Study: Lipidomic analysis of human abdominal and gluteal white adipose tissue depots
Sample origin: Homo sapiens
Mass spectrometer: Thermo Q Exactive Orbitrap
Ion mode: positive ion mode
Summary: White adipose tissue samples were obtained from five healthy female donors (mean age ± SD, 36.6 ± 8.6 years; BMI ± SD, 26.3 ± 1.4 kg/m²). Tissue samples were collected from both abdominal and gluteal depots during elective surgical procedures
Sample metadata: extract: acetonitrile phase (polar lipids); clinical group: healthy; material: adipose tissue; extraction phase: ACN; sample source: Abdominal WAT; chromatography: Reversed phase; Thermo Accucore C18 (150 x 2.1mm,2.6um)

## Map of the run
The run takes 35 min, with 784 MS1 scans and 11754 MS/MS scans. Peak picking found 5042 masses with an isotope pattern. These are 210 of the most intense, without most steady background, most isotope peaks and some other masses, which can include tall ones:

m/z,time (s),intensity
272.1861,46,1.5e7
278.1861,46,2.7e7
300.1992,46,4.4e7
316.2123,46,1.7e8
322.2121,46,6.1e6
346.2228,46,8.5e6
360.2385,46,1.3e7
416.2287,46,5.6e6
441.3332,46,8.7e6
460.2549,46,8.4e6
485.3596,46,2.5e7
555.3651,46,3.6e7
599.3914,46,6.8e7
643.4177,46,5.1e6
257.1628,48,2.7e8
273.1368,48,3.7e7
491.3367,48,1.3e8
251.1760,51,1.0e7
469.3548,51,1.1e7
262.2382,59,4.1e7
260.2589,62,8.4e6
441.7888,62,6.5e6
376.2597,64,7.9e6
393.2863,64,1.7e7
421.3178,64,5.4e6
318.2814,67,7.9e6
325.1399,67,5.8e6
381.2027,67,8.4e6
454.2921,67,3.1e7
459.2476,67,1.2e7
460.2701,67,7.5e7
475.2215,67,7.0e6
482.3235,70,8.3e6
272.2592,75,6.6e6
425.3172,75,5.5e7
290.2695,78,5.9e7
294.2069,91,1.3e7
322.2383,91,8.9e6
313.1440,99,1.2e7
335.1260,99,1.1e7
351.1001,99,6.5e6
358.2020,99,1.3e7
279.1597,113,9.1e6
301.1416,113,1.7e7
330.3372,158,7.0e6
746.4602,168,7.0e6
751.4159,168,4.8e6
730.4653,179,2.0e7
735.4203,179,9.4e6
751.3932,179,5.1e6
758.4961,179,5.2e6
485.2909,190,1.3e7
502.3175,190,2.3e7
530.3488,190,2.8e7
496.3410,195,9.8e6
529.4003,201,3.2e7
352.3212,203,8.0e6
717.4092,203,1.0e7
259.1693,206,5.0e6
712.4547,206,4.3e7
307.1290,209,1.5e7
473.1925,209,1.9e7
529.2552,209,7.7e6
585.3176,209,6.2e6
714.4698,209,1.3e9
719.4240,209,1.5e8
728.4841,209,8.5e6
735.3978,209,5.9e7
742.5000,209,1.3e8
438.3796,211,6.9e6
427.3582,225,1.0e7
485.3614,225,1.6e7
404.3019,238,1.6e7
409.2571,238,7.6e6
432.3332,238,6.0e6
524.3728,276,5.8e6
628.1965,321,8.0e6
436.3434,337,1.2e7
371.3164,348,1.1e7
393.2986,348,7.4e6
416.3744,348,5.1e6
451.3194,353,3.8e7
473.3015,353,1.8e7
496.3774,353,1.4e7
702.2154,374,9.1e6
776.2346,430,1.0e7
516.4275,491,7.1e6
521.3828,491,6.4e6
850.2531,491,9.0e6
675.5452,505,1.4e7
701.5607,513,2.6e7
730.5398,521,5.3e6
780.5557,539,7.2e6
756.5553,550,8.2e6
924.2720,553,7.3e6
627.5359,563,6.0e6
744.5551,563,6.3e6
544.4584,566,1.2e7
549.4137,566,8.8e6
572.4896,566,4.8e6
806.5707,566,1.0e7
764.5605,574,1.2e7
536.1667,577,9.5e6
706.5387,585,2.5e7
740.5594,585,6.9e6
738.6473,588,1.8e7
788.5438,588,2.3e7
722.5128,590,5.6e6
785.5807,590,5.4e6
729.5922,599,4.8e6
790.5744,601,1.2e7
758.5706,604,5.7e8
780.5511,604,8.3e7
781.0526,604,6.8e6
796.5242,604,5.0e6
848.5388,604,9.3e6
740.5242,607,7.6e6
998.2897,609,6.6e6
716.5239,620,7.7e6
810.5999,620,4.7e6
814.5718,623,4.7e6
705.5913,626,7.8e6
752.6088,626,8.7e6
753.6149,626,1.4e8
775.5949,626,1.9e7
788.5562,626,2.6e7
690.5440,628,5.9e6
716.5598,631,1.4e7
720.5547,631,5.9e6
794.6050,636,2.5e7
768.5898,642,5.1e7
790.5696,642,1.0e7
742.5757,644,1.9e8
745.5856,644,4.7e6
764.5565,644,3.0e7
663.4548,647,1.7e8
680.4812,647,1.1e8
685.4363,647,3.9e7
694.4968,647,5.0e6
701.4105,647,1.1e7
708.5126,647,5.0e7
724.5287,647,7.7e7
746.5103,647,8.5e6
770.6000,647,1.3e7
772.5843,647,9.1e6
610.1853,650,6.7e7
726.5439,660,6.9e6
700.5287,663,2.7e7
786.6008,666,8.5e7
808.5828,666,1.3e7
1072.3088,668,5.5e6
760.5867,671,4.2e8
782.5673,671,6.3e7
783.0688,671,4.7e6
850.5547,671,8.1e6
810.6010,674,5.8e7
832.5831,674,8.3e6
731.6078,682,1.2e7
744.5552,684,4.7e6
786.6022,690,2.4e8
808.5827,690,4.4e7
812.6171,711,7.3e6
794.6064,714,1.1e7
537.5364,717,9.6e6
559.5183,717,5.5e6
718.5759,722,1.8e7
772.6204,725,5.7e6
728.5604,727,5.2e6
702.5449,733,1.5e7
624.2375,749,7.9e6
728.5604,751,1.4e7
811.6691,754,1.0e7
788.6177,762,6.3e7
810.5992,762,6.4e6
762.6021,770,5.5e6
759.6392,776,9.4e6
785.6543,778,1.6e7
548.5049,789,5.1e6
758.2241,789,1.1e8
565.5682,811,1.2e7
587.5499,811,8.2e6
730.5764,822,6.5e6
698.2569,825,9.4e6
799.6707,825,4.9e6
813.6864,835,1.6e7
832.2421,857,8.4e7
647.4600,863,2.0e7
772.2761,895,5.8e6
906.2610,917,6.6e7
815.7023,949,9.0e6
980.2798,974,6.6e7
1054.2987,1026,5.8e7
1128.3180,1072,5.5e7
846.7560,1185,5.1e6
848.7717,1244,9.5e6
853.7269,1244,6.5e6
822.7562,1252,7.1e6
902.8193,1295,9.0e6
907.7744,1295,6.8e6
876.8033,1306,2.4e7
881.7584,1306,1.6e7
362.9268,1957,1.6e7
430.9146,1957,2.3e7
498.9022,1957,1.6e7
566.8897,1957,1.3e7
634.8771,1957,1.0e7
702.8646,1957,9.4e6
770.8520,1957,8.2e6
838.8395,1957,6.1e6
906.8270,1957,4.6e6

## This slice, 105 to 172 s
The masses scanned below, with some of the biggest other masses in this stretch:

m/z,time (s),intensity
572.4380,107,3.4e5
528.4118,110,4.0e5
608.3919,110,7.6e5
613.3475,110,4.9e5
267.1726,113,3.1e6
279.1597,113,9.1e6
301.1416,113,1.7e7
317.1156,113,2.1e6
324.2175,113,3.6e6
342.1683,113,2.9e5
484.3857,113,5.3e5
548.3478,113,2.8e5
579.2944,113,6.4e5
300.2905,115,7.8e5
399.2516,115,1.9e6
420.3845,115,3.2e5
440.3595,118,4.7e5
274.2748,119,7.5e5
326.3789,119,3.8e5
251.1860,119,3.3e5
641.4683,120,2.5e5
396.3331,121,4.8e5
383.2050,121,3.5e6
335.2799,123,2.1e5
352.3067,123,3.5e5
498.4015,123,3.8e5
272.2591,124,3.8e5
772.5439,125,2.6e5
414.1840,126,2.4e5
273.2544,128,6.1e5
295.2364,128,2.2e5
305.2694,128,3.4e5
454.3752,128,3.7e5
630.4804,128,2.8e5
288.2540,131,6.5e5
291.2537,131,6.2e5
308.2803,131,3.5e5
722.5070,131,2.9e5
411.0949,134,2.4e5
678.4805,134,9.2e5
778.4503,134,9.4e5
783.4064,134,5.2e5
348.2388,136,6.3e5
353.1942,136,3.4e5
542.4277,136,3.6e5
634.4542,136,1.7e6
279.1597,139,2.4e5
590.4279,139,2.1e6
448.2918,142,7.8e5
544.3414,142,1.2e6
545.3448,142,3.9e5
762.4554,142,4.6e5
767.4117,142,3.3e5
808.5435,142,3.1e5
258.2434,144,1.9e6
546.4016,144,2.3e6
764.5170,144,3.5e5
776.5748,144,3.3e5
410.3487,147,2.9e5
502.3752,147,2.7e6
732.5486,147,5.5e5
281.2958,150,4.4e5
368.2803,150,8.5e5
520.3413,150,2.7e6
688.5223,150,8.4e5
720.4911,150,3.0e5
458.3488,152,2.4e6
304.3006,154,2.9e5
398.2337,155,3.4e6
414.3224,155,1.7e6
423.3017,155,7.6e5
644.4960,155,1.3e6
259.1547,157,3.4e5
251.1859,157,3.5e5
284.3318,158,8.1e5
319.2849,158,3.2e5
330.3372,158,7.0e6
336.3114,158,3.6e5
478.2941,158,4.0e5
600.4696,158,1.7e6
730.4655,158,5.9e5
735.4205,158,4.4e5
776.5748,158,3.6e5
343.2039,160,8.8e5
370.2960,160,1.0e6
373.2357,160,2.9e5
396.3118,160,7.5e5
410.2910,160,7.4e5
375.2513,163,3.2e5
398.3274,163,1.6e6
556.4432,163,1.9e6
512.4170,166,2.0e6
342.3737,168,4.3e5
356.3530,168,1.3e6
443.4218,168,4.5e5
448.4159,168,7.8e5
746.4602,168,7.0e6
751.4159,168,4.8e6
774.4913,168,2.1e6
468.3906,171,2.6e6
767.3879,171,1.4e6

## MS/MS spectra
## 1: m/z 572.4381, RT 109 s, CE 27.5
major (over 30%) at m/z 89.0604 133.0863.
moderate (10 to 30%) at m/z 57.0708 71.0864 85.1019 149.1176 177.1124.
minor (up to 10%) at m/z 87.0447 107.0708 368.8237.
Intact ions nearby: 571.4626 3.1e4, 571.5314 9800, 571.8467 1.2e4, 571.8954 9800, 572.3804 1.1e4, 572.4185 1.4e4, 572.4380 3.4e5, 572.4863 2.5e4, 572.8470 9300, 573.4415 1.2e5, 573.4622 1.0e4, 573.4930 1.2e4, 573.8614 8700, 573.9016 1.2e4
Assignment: Peaks explained: 133.0863 C6H13O3+, 89.0604 C4H9O2+. Tentatively CCCCCCCCCCOCCOCCOCCOCCOCCOCCOCCOCCOCCO or a related isomer (C28H58O10, [M+NH4]+). Class: Organooxygen compounds.

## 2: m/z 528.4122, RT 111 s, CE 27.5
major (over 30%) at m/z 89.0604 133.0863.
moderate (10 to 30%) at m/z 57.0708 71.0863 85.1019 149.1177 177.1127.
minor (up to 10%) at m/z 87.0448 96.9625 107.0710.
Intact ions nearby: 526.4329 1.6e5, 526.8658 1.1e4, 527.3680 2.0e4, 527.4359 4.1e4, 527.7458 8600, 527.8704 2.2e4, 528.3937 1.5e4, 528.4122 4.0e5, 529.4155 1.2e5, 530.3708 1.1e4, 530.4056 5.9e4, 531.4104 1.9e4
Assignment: Assigned product ions: 133.0863 C6H13O3+, 89.0604 C4H9O2+. Tentatively CCCCCCCCCCOCCOCCOCCOCCOCCOCCOCCOCCO or a related isomer (C26H54O9, [M+NH4]+). Class: Organooxygen compounds.

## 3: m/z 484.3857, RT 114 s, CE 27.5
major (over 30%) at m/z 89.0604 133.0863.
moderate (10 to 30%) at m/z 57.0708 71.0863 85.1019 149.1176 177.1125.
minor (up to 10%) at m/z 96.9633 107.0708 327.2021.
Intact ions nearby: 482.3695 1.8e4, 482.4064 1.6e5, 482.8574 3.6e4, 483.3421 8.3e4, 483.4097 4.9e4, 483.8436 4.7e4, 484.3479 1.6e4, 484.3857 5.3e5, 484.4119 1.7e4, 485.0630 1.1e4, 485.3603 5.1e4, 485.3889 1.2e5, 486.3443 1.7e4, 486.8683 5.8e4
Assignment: Fragments: 177.1125 C8H17O4+, 133.0863 C6H13O3+, 89.0604 C4H9O2+. Tentatively CCCCCCCCCCOCCOCCOCCOCCOCCOCCOCCO or a related isomer (C24H50O8, [M+NH4]+). Class: Organooxygen compounds.

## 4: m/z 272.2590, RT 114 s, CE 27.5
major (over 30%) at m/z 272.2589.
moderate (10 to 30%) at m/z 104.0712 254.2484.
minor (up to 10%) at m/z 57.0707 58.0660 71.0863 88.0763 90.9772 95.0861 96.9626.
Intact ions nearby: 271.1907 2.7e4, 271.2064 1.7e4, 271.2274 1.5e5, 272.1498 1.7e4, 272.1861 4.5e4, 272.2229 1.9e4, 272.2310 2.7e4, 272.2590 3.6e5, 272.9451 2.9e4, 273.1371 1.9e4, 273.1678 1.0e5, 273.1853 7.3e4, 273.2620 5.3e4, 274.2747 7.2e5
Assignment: Neutral losses: H2O to 254.2484. Fragments: 254.2484 C16H32NO+, 104.0712 C4H10NO2+. Likely 2-(Dodecyldimethylammonio)acetate, CCCCCCCCCCCC[N+](C)(C)CC(=O)[O-] or a close isomer (C16H33NO2, [M+H]+).

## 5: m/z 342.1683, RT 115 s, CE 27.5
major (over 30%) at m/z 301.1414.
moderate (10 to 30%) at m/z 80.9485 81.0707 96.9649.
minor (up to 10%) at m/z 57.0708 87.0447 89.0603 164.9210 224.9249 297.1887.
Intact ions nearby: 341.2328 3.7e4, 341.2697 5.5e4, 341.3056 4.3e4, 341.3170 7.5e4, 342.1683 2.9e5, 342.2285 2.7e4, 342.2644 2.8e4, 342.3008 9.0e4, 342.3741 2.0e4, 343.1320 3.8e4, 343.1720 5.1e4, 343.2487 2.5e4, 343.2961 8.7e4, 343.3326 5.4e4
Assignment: Best ion formula, uncertain: C18H25NNaO4+. This ion alone may not settle the call.

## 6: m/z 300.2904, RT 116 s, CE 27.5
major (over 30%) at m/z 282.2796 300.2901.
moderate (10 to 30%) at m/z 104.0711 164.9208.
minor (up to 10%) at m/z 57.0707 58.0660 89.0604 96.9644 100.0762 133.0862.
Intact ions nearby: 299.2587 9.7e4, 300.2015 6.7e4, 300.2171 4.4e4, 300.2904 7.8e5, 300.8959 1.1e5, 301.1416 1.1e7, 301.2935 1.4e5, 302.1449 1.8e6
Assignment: Neutral losses: H2O to 282.2796. Ion formula C18H38NO2+; adduct and structure open. A better scan would help confirm this.
Possible structures for C18H37NO2 [M+H]+ (probability): 3-dehydro-sphinganine, CCCCCCCCCCCCCCCC(=O)C(N)CO, p=10%; something else, p=90%

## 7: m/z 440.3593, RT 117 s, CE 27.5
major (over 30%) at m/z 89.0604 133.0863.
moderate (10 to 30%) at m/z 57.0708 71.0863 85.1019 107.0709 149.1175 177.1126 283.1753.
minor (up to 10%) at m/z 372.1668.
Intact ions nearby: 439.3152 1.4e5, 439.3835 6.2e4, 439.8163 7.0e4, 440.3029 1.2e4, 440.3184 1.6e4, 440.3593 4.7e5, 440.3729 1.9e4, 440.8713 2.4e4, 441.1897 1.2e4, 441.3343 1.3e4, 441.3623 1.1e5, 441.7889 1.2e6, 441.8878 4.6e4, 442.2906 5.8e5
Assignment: Peaks explained: 133.0863 C6H13O3+, 89.0604 C4H9O2+, 71.0863 C5H11+. Tentatively CCCCCCCCCCOCCOCCOCCOCCOCCOCCO or a related isomer (C22H46O7, [M+NH4]+). Class: Organooxygen compounds.

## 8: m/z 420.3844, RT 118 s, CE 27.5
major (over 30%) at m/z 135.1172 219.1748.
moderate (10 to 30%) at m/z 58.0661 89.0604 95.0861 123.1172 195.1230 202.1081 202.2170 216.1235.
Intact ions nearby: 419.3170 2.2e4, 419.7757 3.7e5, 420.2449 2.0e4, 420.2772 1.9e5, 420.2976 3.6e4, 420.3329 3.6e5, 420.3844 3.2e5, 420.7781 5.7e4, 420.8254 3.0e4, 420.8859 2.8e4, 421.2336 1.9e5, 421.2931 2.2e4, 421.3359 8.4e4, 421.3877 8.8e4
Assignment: Fragment formulas: 219.1748 C15H23O+, 202.2170 C12H28NO+, 135.1172 C10H15+. Best ion formula, uncertain: C27H50NO2+. The spectrum may be mixed.
Possible structures for C27H46O2 [M+NH4]+ (probability): 7alpha-Hydroxycholesterol, CC(C)CCCC(C)C1CCC2C3C(O)C=C4CC(O)CCC4(C)C3CCC12C, p=8%; 25-Hydroxycholesterol, CC(CCCC(C)(C)O)C1CCC2C3CC=C4CC(O)CCC4(C)C3CCC12C, p=5%; 22R-hydroxycholesterol (LMST01010086), CC(C)CCC(O)C(C)C1CCC2C3CC=C4CC(O)CCC4(C)C3CCC12C, p=3%; something else, p=84%

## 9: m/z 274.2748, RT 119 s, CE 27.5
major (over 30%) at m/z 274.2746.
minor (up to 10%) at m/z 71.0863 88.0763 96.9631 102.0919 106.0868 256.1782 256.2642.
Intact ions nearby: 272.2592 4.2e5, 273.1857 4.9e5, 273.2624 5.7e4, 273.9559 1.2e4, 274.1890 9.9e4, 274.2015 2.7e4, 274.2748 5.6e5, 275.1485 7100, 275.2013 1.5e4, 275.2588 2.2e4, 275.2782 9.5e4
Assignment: Neutral losses: H2O to 256.2642. Assigned product ions: 256.2642 C16H34NO+, 106.0868 C4H12NO2+, 88.0763 C4H10NO+, 71.0863 C5H11+. Ion formula C16H36NO2+; adduct and structure open.

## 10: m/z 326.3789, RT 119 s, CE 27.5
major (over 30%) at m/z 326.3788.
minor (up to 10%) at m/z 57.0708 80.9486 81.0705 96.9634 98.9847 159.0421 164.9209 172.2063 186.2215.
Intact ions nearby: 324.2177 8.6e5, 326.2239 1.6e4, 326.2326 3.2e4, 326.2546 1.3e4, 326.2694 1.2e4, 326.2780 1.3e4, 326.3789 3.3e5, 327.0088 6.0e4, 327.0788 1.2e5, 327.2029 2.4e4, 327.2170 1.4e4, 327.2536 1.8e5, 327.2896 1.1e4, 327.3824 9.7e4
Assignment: Fragment formulas: 186.2215 C12H28N+, 172.2063 C11H26N+. Best ion formula, uncertain: C22H48N+.

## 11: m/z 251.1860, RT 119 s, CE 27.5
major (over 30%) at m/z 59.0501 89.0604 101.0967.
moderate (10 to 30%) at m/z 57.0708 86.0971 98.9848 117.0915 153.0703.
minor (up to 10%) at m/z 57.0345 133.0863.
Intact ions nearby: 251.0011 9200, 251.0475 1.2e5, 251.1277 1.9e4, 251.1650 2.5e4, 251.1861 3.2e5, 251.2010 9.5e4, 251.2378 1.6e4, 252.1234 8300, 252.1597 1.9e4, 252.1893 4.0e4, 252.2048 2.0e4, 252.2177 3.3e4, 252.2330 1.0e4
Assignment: By mass alone: 133.0863 C6H13O3+, 117.0915 C6H13O2+, 101.0967 C6H13O+, 89.0604 C4H9O2+, 86.0971 C5H12N+. No formula scored well. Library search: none. The spectrum may be mixed.

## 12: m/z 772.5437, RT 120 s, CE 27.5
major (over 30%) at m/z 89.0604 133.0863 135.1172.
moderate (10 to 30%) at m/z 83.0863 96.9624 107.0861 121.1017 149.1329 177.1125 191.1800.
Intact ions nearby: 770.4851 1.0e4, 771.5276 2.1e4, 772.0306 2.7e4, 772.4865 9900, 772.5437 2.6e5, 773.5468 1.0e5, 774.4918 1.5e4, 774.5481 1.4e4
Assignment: Best ion formula, uncertain: C38H78NO14+. The call may need more than this one scan.

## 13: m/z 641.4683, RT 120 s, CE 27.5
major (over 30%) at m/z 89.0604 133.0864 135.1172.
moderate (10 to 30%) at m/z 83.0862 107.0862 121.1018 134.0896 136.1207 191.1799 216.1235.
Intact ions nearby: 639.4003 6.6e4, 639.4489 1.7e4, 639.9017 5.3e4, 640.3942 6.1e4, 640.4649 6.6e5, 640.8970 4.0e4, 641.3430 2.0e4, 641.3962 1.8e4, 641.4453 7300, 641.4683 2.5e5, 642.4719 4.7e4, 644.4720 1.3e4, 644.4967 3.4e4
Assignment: By mass alone: 135.1172 C10H15+, 133.0864 C6H13O3+, 121.1018 C9H13+, 89.0604 C4H9O2+, 83.0862 C6H11+. No formula scored well. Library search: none.

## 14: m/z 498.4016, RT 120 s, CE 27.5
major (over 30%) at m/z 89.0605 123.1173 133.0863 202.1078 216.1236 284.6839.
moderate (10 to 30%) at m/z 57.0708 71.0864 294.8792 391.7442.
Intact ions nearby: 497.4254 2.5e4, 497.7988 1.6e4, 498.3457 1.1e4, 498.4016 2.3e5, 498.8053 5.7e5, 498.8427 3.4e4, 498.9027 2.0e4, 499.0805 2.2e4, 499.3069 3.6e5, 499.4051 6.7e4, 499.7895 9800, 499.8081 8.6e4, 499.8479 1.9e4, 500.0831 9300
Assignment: Best ion formula, uncertain: C25H56NO8+. The call may need more than this one scan. The spectrum may be mixed.

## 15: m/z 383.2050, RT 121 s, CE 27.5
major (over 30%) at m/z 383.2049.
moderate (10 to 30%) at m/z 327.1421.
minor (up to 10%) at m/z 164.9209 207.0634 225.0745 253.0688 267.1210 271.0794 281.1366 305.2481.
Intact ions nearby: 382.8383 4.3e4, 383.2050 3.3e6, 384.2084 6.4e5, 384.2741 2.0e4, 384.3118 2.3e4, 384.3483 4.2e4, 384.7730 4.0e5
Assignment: Neutral losses: C4H8 to 327.1421. Assigned ions: 327.1421 C14H24NaO7+, 267.1210 C12H20NaO5+. Likely Tributyl citrate, CCCCOC(=O)CC(O)(CC(=O)OCCCC)C(=O)OCCCC (C18H32O7, [M+Na]+). Class: Carboxylic acids and derivatives.
Possible structures for C18H32O7 [M+Na]+ (probability): Tributyl citrate, CCCCOC(=O)CC(O)(CC(=O)OCCCC)C(=O)OCCCC, p=88%; tris(2-methylpropyl) 2-hydroxypropane-1,2,3-tricarboxylate, CC(C)COC(=O)CC(O)(CC(=O)OCC(C)C)C(=O)OCC(C)C, p=6%; something else, p=6%

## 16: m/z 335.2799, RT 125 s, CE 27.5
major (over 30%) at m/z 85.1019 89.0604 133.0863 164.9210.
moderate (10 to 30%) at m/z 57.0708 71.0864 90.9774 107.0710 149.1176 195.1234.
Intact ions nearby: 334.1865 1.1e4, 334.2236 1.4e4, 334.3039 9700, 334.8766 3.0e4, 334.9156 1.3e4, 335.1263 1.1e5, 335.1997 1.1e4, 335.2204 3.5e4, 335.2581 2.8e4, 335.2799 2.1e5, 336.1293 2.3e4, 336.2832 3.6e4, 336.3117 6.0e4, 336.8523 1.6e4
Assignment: Peaks explained: 195.1234 C8H19O5+, 149.1176 C7H17O3+, 107.0710 C4H11O3+, 85.1019 C6H13+, 71.0864 C5H11+, 57.0708 C4H9+. Tentatively 2-[2-[2-(2-decoxyethoxy)ethoxy]ethoxy]ethanol, CCCCCCCCCCOCCOCCOCCOCCO or a related isomer (C18H38O5, [M+H]+). Class: Organooxygen compounds. The spectrum may be mixed.

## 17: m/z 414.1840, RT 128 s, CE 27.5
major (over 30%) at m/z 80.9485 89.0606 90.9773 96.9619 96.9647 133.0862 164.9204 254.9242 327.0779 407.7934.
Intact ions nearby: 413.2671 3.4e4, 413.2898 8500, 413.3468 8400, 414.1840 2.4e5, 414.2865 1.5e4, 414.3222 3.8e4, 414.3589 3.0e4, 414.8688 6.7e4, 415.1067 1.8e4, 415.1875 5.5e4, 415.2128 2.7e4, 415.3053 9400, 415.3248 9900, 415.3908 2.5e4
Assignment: By mass alone: 133.0862 C6H13O3+. No formula scored well. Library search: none.

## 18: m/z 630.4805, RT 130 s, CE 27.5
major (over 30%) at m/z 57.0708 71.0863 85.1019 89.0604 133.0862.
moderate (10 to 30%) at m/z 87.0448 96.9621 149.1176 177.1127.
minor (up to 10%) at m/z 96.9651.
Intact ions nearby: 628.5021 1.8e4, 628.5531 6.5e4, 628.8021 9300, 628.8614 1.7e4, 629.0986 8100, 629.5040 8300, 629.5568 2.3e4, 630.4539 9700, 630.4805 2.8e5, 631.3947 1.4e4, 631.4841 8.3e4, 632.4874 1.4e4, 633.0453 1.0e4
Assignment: Tentatively CCCCCCCCCCCOCCOCCOCCOCCOCCOCCOCCOCCOCCOCCO or a related isomer (C31H64O11, [M+NH4]+). Class: Organooxygen compounds.

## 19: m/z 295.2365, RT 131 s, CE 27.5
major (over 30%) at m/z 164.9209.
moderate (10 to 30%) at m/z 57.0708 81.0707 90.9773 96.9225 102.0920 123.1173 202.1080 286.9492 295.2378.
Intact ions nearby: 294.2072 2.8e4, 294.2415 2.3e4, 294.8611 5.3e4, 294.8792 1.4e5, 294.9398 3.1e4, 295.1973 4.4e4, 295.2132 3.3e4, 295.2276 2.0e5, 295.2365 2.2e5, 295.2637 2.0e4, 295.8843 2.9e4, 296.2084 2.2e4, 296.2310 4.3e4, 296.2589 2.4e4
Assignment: Ion formula C15H32N2NaO2+; adduct and structure open. This ion alone may not settle the call. Much of the strong signal is not assigned to this ion. The spectrum may be mixed.

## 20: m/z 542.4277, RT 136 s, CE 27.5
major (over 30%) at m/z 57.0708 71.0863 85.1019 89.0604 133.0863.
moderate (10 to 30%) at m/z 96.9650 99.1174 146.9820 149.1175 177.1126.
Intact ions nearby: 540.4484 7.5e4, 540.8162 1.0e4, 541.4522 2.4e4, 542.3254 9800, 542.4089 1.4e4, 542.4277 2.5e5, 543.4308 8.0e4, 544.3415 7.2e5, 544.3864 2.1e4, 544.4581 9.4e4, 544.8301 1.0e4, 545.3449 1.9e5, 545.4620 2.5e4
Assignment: Fragment formulas: 133.0863 C6H13O3+, 89.0604 C4H9O2+. Tentatively CCCCCCCCCCCOCCOCCOCCOCCOCCOCCOCCOCCO or a related isomer (C27H56O9, [M+NH4]+). Class: Organooxygen compounds.

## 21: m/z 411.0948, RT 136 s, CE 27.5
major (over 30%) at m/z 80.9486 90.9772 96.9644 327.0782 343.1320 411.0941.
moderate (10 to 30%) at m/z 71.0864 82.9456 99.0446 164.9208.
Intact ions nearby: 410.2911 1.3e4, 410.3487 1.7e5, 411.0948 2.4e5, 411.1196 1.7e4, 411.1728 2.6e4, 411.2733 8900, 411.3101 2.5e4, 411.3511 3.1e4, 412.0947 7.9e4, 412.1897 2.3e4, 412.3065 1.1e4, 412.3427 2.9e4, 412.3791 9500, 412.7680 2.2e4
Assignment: By mass alone: 99.0446 C5H7O2+. No formula scored well. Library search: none.

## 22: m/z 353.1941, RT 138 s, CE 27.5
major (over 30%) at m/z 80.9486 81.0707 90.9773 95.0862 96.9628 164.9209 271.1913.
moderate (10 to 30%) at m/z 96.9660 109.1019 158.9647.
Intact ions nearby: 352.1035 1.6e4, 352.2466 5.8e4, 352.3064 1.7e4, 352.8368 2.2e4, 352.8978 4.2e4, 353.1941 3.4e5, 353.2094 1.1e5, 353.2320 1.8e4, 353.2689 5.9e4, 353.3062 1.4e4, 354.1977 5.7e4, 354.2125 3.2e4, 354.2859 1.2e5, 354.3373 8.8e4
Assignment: Assigned product ions: 271.1913 C15H27O4+, 109.1019 C8H13+, 95.0862 C7H11+, 81.0707 C6H9+. Ion formula C17H30NaO6+; adduct and structure open.

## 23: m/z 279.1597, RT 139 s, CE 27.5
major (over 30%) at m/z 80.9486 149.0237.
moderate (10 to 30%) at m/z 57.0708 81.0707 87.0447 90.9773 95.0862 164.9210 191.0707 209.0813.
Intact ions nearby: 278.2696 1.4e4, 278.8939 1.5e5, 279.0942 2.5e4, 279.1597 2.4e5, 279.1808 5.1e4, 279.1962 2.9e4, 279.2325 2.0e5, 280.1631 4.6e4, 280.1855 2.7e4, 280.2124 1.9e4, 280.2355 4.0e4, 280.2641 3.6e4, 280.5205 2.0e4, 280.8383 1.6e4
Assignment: Fragments: 209.0813 C11H13O4+, 191.0707 C11H11O3+, 149.0237 C8H5O3+, 57.0708 C4H9+. Likely formula C16H22O4 ([M+H]+, ion C16H23O4+). Class: Benzene and substituted derivatives. The spectrum may be mixed.
Possible structures for C16H22O4 [M+H]+ (probability): 2-O-pentan-2-yl 1-O-propyl benzene-1,2-dicarboxylate, CCCOC(=O)c1ccccc1C(=O)OC(C)CCC, p=5%; Dibutyl phthalate, CCCCOC(=O)c1ccccc1C(=O)OCCCC, p=4%; Diisobutyl phthalate, CC(C)COC(=O)c1ccccc1C(=O)OCC(C)C, p=3%; something else, p=88%

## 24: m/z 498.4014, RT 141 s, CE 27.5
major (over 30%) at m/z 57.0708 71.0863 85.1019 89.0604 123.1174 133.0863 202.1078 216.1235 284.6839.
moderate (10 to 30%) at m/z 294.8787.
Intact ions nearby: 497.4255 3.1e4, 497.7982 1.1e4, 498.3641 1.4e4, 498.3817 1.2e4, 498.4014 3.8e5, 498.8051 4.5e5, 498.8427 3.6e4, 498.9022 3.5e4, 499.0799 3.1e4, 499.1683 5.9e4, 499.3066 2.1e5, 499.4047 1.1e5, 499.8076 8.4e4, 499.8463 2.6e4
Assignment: Assigned product ions: 216.1235 C10H18NO4+, 133.0863 C6H13O3+, 123.1174 C9H15+, 89.0604 C4H9O2+, 85.1019 C6H13+, 71.0863 C5H11+. Best ion formula, uncertain: C25H56NO8+. The spectrum may be mixed.

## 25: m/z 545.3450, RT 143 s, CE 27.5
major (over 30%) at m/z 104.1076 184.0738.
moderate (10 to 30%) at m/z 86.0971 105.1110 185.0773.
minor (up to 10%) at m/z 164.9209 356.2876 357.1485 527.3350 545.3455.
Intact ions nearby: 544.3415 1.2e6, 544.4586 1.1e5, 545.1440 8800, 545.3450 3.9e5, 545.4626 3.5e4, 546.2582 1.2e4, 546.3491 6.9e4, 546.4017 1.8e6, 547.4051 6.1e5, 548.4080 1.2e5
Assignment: Likely the lipid LPC 20:4 (C28H50NO7P, [M+H]+). The selected precursor is its M+1 isotope peak.

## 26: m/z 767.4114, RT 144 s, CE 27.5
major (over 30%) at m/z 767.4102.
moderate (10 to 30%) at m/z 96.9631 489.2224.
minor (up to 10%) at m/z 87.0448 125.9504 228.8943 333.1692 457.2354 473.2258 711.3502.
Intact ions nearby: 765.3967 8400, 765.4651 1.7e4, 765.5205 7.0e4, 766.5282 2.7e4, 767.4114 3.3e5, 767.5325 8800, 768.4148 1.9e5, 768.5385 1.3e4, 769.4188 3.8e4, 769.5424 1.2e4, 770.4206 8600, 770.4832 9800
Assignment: Neutral losses: C4H8 to 711.3502. By mass alone: 87.0448 C4H7O2+. No formula scored well. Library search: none.

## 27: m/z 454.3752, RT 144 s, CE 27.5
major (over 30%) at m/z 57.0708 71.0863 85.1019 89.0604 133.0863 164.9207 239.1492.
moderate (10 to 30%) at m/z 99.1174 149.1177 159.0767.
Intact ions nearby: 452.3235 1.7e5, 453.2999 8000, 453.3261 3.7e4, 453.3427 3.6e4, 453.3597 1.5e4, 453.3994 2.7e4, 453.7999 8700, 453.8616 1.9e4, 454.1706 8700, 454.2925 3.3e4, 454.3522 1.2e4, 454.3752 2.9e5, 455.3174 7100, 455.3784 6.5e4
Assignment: Tentatively CCCCCCCCCCCOCCOCCOCCOCCOCCOCCO or a related isomer (C23H48O7, [M+NH4]+). Class: Organooxygen compounds.

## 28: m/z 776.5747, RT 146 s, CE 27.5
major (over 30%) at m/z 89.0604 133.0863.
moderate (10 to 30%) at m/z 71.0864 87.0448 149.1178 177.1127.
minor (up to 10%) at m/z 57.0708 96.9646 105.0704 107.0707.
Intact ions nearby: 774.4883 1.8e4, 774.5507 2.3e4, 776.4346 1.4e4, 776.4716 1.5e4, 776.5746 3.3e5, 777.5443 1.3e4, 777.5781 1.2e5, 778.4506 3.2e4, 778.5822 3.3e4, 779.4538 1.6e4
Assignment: Assigned ions: 149.1178 C7H17O3+, 133.0863 C6H13O3+, 89.0604 C4H9O2+, 87.0448 C4H7O2+. Best ion formula, uncertain: C38H82NO14+. Class: Organooxygen compounds.
Possible structures for C38H78O14 [M+NH4]+ (probability): CCCCCCCCCCCCOCCOCCOCCOCCOCCOCCOCCOCCOCCOCCOCCOCCOCCO, p=42%; something else, p=58%

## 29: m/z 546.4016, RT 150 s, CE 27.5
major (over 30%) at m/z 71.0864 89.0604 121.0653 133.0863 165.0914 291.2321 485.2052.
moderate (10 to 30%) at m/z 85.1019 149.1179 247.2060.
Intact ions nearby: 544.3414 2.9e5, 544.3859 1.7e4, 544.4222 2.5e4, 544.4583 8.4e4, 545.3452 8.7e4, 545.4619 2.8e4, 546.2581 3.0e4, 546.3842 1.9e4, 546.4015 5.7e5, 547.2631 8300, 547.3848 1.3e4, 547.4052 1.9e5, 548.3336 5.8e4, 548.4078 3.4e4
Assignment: Peaks explained: 291.2321 C19H31O2+, 121.0653 C8H9O+, 71.0864 C5H11+. Likely formula C29H52O8 ([M+NH4]+, ion C29H56NO8+). Class: Phenol ethers.
Possible structures for C29H52O8 [M+NH4]+ (probability): CCCCCCCCCc1ccc(OCCOCCOCCOCCOCCOCCOCCO)cc1, p=49%; CCCCCCC(C)(C)c1ccc(OCCOCCOCCOCCOCCOCCOCCO)cc1, p=6%; CCC(C)CCC(CC)c1ccc(OCCOCCOCCOCCOCCOCCOCCO)cc1, p=5%; CC(C)CCCCCCc1ccc(OCCOCCOCCOCCOCCOCCOCCO)cc1, p=3%; something else, p=37%

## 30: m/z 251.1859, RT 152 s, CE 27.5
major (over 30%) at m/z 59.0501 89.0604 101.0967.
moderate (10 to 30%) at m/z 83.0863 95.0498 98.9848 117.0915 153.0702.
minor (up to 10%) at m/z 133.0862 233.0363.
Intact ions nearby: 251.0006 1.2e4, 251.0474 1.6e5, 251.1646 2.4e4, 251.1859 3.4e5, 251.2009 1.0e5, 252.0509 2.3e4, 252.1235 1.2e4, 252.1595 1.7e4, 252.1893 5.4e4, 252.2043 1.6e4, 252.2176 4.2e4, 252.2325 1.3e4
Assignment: Peaks explained: 117.0915 C6H13O2+, 101.0967 C6H13O+, 95.0498 C6H7O+, 89.0604 C4H9O2+, 83.0863 C6H11+, 59.0501 C3H7O+. Likely formula C12H26O5 ([M+H]+, ion C12H27O5+).

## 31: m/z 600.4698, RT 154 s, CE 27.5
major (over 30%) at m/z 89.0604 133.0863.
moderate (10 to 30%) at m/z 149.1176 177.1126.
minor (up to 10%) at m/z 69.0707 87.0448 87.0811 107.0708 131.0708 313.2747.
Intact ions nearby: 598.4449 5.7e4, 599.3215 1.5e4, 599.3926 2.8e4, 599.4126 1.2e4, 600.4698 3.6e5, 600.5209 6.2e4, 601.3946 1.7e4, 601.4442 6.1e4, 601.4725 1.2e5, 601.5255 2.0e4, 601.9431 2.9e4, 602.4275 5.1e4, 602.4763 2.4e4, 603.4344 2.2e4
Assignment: Peaks explained: 133.0863 C6H13O3+, 89.0604 C4H9O2+. Likely Polidocanol, CCCCCCCCCCCCOCCOCCOCCOCCOCCOCCOCCOCCOCCO or a close isomer (C30H62O10, [M+NH4]+). Class: Organooxygen compounds.

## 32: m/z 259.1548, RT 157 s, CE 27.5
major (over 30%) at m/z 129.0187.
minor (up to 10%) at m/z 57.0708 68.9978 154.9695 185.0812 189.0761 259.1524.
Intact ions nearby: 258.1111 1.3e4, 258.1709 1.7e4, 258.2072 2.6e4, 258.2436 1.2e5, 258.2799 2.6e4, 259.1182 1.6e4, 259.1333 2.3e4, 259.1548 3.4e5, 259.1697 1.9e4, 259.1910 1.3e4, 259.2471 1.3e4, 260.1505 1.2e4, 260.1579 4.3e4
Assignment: Assigned product ions: 185.0812 C9H13O4+, 129.0187 C5H5O4+, 57.0708 C4H9+. Likely formula C13H22O5 ([M+H]+, ion C13H23O5+). Class: Keto acids and derivatives.
Possible structures for C13H22O5 [M+H]+ (probability): bis(2-methylpropyl) 3-oxopentanedioate, CC(C)COC(=O)CC(=O)CC(=O)OCC(C)C, p=9%; dibutyl 3-oxopentanedioate, CCCCOC(=O)CC(=O)CC(=O)OCCCC, p=8%; dibutyl 2-acetylpropanedioate, CCCCOC(=O)C(C(C)=O)C(=O)OCCCC, p=6%; bis(2-methylpropyl) 2-acetylpropanedioate, CC(=O)C(C(=O)OCC(C)C)C(=O)OCC(C)C, p=5%; something else, p=72%

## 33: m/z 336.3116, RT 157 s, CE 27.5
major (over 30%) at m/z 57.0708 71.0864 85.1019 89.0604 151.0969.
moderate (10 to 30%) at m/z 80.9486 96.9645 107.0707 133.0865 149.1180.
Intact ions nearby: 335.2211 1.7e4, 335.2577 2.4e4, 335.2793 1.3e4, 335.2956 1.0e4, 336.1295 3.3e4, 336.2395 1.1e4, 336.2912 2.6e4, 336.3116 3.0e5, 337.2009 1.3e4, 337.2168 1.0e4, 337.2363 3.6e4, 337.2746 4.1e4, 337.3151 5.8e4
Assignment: Assigned product ions: 151.0969 C6H15O4+, 149.1180 C7H17O3+, 107.0707 C4H11O3+, 85.1019 C6H13+, 71.0864 C5H11+, 57.0708 C4H9+. [M+NH4]+ of C18H38O4: Triethylene Glycol Monododecyl Ether, CCCCCCCCCCCCOCCOCCOCCO, or an isomer much like it. Class: Organooxygen compounds.
Possible structures for C18H38O4 [M+NH4]+ (probability): Triethylene Glycol Monododecyl Ether, CCCCCCCCCCCCOCCOCCOCCO, p=43%; something else, p=57%

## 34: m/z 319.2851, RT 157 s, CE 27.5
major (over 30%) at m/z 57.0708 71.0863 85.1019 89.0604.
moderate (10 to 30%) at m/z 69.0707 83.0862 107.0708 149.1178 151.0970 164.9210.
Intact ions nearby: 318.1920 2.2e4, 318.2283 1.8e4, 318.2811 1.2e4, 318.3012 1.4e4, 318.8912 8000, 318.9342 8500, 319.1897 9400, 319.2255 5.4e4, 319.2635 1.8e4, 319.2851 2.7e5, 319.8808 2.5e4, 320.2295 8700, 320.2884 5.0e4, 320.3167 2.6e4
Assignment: Appears at about the same time as scan 33, and the two masses fit one molecule, C18H38O4, as [M+NH4]+ there and [M+H]+ here. The ion is then C18H39O4+.

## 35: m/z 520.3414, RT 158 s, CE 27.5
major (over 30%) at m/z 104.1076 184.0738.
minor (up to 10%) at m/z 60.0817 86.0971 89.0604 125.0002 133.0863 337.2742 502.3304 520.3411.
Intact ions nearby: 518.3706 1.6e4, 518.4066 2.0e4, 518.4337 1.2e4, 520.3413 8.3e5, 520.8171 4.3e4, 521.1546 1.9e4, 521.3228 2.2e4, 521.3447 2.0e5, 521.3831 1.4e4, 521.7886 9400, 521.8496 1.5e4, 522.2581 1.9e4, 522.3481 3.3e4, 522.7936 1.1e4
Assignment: Assigned ions: 184.0738 C5H15NO4P+, 104.1076 C5H14NO+. [M+H]+ of LPC 18:2, C26H50NO7P (rule-based lipid annotation).

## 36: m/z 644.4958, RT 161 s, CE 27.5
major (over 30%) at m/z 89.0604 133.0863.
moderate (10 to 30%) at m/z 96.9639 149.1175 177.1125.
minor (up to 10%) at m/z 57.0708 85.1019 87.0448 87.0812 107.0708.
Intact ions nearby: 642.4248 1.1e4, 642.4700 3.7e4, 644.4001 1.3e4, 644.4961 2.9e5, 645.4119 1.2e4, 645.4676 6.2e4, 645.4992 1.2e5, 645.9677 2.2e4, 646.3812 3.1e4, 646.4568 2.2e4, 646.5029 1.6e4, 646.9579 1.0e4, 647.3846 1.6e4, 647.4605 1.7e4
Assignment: Assigned ions: 133.0863 C6H13O3+, 89.0604 C4H9O2+. Ion formula C32H70NO11+; adduct and structure open. Class: Organooxygen compounds.

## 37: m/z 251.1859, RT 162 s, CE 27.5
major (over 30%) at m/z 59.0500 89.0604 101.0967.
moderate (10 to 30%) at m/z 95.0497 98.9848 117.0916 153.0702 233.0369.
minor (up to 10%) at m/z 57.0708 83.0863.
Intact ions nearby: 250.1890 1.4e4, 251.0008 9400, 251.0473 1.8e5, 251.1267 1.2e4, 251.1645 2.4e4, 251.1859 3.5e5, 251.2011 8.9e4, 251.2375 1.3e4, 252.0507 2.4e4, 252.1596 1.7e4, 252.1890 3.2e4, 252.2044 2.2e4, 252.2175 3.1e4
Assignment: Assigned product ions: 101.0967 C6H13O+, 89.0604 C4H9O2+, 59.0500 C3H7O+. Likely formula C12H26O5 ([M+H]+, ion C12H27O5+).

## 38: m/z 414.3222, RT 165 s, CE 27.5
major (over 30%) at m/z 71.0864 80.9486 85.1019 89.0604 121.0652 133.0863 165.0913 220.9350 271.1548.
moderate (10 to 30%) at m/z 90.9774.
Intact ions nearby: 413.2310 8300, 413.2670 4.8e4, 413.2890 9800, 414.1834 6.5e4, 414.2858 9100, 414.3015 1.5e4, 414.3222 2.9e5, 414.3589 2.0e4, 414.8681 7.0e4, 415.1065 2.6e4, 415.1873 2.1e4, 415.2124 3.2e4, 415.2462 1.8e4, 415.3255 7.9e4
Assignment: Fragments: 271.1548 C14H23O5+, 165.0913 C10H13O2+, 121.0652 C8H9O+, 85.1019 C6H13+, 71.0864 C5H11+. Likely formula C23H40O5 ([M+NH4]+, ion C23H44NO5+).

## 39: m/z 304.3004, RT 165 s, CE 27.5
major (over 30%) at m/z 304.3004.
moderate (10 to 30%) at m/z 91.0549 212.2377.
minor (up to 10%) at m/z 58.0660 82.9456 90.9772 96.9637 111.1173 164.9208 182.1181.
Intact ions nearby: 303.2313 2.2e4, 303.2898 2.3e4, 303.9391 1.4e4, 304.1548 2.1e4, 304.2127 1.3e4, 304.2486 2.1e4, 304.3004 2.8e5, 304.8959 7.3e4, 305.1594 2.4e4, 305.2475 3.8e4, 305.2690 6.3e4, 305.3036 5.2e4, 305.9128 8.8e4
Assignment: Peaks explained: 212.2377 C14H30N+, 91.0549 C7H7+, 58.0660 C3H8N+. [M]+ of C21H38N: Benzododecinium, CCCCCCCCCCCC[N+](C)(C)Cc1ccccc1, or an isomer much like it. Class: Benzene and substituted derivatives.

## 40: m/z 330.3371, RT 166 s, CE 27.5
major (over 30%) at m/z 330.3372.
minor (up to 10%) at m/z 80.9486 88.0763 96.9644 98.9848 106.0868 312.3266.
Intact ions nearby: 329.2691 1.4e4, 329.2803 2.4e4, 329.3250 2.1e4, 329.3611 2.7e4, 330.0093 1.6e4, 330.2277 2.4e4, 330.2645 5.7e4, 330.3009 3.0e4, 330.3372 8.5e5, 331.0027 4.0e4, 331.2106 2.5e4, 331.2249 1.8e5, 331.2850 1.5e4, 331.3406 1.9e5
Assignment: Ion formula C20H44NO2+; adduct and structure open.

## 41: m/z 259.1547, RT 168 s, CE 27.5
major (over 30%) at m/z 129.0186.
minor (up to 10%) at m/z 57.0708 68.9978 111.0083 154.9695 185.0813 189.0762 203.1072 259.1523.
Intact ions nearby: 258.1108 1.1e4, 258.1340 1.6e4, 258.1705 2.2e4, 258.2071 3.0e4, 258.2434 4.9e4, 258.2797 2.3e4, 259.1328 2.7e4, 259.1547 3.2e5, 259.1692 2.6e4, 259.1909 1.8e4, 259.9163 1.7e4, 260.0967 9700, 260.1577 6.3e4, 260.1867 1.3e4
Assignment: Fragment formulas: 129.0186 C5H5O4+, 57.0708 C4H9+. Likely formula C13H22O5 ([M+H]+, ion C13H23O5+). Class: Keto acids and derivatives.
Possible structures for C13H22O5 [M+H]+ (probability): bis(2-methylpropyl) 3-oxopentanedioate, CC(C)COC(=O)CC(=O)CC(=O)OCC(C)C, p=9%; dibutyl 3-oxopentanedioate, CCCCOC(=O)CC(=O)CC(=O)OCCCC, p=8%; dibutyl 2-acetylpropanedioate, CCCCOC(=O)C(C(C)=O)C(=O)OCCCC, p=6%; bis(2-methylpropyl) 2-acetylpropanedioate, CC(=O)C(C(=O)OCC(C)C)C(=O)OCC(C)C, p=5%; something else, p=72%

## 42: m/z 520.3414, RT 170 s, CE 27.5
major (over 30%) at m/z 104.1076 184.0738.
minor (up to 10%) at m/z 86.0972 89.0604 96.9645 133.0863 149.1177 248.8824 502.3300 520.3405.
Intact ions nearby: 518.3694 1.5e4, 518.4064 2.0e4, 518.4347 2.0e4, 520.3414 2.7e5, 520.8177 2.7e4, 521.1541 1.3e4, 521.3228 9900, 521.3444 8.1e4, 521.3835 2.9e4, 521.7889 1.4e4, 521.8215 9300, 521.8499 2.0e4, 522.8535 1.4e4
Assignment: Fragment formulas: 184.0738 C5H15NO4P+, 104.1076 C5H14NO+. Fragments are those of a lysophosphatidylcholine. Mass fits LPC 18:2, C26H50NO7P, as [M+H]+.

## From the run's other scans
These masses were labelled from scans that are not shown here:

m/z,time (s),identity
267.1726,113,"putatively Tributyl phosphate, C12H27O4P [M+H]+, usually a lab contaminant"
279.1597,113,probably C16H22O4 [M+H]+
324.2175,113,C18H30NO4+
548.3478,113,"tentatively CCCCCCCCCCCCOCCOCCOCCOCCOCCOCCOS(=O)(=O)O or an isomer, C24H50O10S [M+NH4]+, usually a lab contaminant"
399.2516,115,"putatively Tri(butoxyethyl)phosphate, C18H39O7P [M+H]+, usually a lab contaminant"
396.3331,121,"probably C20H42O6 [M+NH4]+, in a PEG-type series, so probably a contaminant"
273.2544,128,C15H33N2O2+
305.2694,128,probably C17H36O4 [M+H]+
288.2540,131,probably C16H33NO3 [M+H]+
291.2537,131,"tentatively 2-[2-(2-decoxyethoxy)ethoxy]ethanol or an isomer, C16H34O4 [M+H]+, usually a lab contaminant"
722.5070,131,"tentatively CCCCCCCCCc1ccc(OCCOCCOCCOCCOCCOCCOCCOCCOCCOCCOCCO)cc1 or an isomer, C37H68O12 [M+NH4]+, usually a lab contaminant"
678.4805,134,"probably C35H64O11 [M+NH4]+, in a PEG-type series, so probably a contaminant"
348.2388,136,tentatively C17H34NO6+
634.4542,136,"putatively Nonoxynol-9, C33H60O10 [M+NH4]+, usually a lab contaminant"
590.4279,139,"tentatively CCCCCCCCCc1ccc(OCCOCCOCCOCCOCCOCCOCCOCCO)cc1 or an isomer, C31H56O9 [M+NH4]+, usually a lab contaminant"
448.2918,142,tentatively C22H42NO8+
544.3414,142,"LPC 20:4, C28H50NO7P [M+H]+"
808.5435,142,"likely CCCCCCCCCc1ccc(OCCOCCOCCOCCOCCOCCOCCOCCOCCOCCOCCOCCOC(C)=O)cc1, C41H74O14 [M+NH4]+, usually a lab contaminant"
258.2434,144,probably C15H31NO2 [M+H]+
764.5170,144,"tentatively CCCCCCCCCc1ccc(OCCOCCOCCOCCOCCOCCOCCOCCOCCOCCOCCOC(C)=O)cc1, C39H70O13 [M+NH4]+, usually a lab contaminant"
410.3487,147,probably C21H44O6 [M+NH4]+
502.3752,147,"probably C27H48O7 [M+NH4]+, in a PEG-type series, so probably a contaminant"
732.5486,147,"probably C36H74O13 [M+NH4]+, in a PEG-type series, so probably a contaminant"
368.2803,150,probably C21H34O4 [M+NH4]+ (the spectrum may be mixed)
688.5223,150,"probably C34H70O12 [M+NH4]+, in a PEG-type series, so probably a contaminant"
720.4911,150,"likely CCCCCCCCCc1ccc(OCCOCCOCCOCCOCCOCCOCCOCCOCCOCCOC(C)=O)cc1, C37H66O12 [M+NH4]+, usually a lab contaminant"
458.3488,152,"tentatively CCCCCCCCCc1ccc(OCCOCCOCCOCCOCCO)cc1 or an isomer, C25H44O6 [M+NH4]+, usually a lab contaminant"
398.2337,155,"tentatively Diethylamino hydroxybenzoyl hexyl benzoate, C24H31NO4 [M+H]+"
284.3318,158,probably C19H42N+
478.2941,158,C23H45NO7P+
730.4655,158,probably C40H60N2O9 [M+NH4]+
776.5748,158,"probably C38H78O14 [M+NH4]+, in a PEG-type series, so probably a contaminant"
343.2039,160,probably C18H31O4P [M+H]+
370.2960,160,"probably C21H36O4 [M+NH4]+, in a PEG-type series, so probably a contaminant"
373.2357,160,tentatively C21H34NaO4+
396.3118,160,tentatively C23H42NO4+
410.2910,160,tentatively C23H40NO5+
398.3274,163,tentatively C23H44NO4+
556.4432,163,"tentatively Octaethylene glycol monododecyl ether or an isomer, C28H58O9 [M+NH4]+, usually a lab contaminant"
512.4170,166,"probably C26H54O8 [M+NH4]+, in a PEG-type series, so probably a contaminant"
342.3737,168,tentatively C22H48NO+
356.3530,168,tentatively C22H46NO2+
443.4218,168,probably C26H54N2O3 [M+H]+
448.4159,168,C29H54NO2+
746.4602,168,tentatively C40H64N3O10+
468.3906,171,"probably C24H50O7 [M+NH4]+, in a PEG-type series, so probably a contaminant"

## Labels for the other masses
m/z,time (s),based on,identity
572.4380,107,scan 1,"tentatively CCCCCCCCCCOCCOCCOCCOCCOCCOCCOCCOCCOCCO or an isomer, C28H58O10 [M+NH4]+, usually a lab contaminant"
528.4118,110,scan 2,"tentatively CCCCCCCCCCOCCOCCOCCOCCOCCOCCOCCOCCO or an isomer, C26H54O9 [M+NH4]+, usually a lab contaminant"
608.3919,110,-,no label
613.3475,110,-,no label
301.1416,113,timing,probably [M+Na]+ of the molecule that gives 279.1597 (C16H22O4)
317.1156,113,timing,probably [M+K]+ of the molecule that gives 279.1597 (C16H22O4)
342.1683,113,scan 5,tentatively C18H25NNaO4+
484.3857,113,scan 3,"tentatively CCCCCCCCCCOCCOCCOCCOCCOCCOCCOCCO or an isomer, C24H50O8 [M+NH4]+, usually a lab contaminant"
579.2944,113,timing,probably [2M+Na]+ of the molecule that gives 279.1597 (C16H22O4)
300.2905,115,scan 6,probably C18H38NO2+
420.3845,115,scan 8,tentatively C27H50NO2+ (the spectrum may be mixed)
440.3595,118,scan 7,"tentatively CCCCCCCCCCOCCOCCOCCOCCOCCOCCO or an isomer, C22H46O7 [M+NH4]+, usually a lab contaminant"
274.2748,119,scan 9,C16H36NO2+
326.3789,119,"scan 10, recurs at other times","tentatively C22H48N+ (perhaps background, or a peak's tail)"
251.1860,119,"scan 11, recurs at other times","no label (perhaps background, or a peak's tail)"
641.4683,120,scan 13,no label
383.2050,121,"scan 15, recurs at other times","likely Tributyl citrate, C18H32O7 [M+Na]+, usually a lab contaminant (perhaps background, or a peak's tail)"
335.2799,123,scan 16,"tentatively 2-[2-[2-(2-decoxyethoxy)ethoxy]ethoxy]ethanol or an isomer, C18H38O5 [M+H]+ (the spectrum may be mixed), usually a lab contaminant"
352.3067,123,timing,"probably [M+NH4]+ of the molecule that gives 335.2799 (C18H38O5), usually a lab contaminant"
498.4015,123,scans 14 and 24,tentatively C25H56NO8+ (the spectrum may be mixed)
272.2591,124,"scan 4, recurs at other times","likely 2-(Dodecyldimethylammonio)acetate or an isomer, C16H33NO2 [M+H]+, usually a lab contaminant (perhaps background, or a peak's tail)"
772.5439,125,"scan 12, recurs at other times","tentatively C38H78NO14+ (perhaps background, or a peak's tail)"
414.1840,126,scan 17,no label
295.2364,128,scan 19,probably C15H32N2NaO2+ (the spectrum may be mixed)
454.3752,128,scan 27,"tentatively CCCCCCCCCCCOCCOCCOCCOCCOCCOCCO or an isomer, C23H48O7 [M+NH4]+, usually a lab contaminant"
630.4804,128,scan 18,"tentatively CCCCCCCCCCCOCCOCCOCCOCCOCCOCCOCCOCCOCCOCCO or an isomer, C31H64O11 [M+NH4]+, usually a lab contaminant"
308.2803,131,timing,"probably [M+NH4]+ of the molecule that gives 291.2537 (tentatively 2-[2-(2-decoxyethoxy)ethoxy]ethanol or an isomer), usually a lab contaminant"
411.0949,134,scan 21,no label
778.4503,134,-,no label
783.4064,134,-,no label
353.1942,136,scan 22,probably C17H30NaO6+
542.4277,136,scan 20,"tentatively CCCCCCCCCCCOCCOCCOCCOCCOCCOCCOCCOCCO or an isomer, C27H56O9 [M+NH4]+, usually a lab contaminant"
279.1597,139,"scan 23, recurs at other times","probably C16H22O4 [M+H]+ (the spectrum may be mixed) (perhaps background, or a peak's tail)"
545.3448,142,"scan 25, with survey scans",probably an isotope peak of 544.3414
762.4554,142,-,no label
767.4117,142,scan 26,no label
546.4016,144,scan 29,"probably C29H52O8 [M+NH4]+, in a PEG-type series, so probably a contaminant"
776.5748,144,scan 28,tentatively C38H82NO14+
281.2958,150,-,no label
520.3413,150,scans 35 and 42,"LPC 18:2, C26H50NO7P [M+H]+"
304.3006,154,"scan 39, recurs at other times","Benzododecinium or an isomer, C21H38N [M]+, usually a lab contaminant (perhaps background, or a peak's tail)"
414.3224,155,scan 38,"probably C23H40O5 [M+NH4]+, in a PEG-type series, so probably a contaminant"
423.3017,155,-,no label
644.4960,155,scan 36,"C32H70NO11+, in a PEG-type series, so probably a contaminant"
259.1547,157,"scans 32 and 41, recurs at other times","probably C13H22O5 [M+H]+ (perhaps background, or a peak's tail)"
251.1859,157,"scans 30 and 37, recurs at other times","probably C12H26O5 [M+H]+ (perhaps background, or a peak's tail)"
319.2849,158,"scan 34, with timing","probably [M+H]+ of the molecule that gives 336.3114 (Triethylene Glycol Monododecyl Ether or an isomer), usually a lab contaminant"
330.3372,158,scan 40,C20H44NO2+
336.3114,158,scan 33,"Triethylene Glycol Monododecyl Ether or an isomer, C18H38O4 [M+NH4]+, usually a lab contaminant"
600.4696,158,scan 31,"likely Polidocanol or an isomer, C30H62O10 [M+NH4]+, usually a lab contaminant"
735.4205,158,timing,probably [M+Na]+ of the molecule that gives 730.4655 (C40H60N2O9)
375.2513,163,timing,"probably [M+Na]+ of the molecule that gives 370.2960 (C21H36O4), in a PEG-type series, so probably a contaminant"
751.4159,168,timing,probably [M+Na]+ of the molecule that gives 746.4602 (tentatively C40H60N2O10)
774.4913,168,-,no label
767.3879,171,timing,probably [M+K]+ of the molecule that gives 746.4602 (tentatively C40H60N2O10)

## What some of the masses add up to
- At 113 s, 4 masses probably come from one molecule, C16H22O4: 279.1597 [M+H]+, 301.1416 [M+Na]+, 317.1156 [M+K]+ and 579.2944 [2M+Na]+.
- At 123 s, 2 masses probably come from one molecule, tentatively 2-[2-[2-(2-decoxyethoxy)ethoxy]ethoxy]ethanol or an isomer (C18H38O5), usually a lab contaminant: 335.2799 [M+H]+ and 352.3067 [M+NH4]+.
- At 131 s, 2 masses probably come from one molecule, tentatively 2-[2-(2-decoxyethoxy)ethoxy]ethanol or an isomer (C16H34O4), usually a lab contaminant: 291.2537 [M+H]+ and 308.2803 [M+NH4]+.
- At 158 s, 2 masses probably come from one molecule, Triethylene Glycol Monododecyl Ether or an isomer (C18H38O4), usually a lab contaminant: 336.3114 [M+NH4]+ and 319.2849 [M+H]+.
- At 158 s, 2 masses probably come from one molecule, C40H60N2O9: 730.4655 [M+NH4]+ and 735.4205 [M+Na]+.
- At 160 s, 2 masses probably come from one molecule, C21H36O4, in a PEG-type series, so probably a contaminant: 370.2960 [M+NH4]+ and 375.2513 [M+Na]+.
- At 168 s, 3 masses probably come from one molecule, C40H60N2O10: 746.4602 [M+NH4]+, 751.4159 [M+Na]+ and 767.3879 [M+K]+.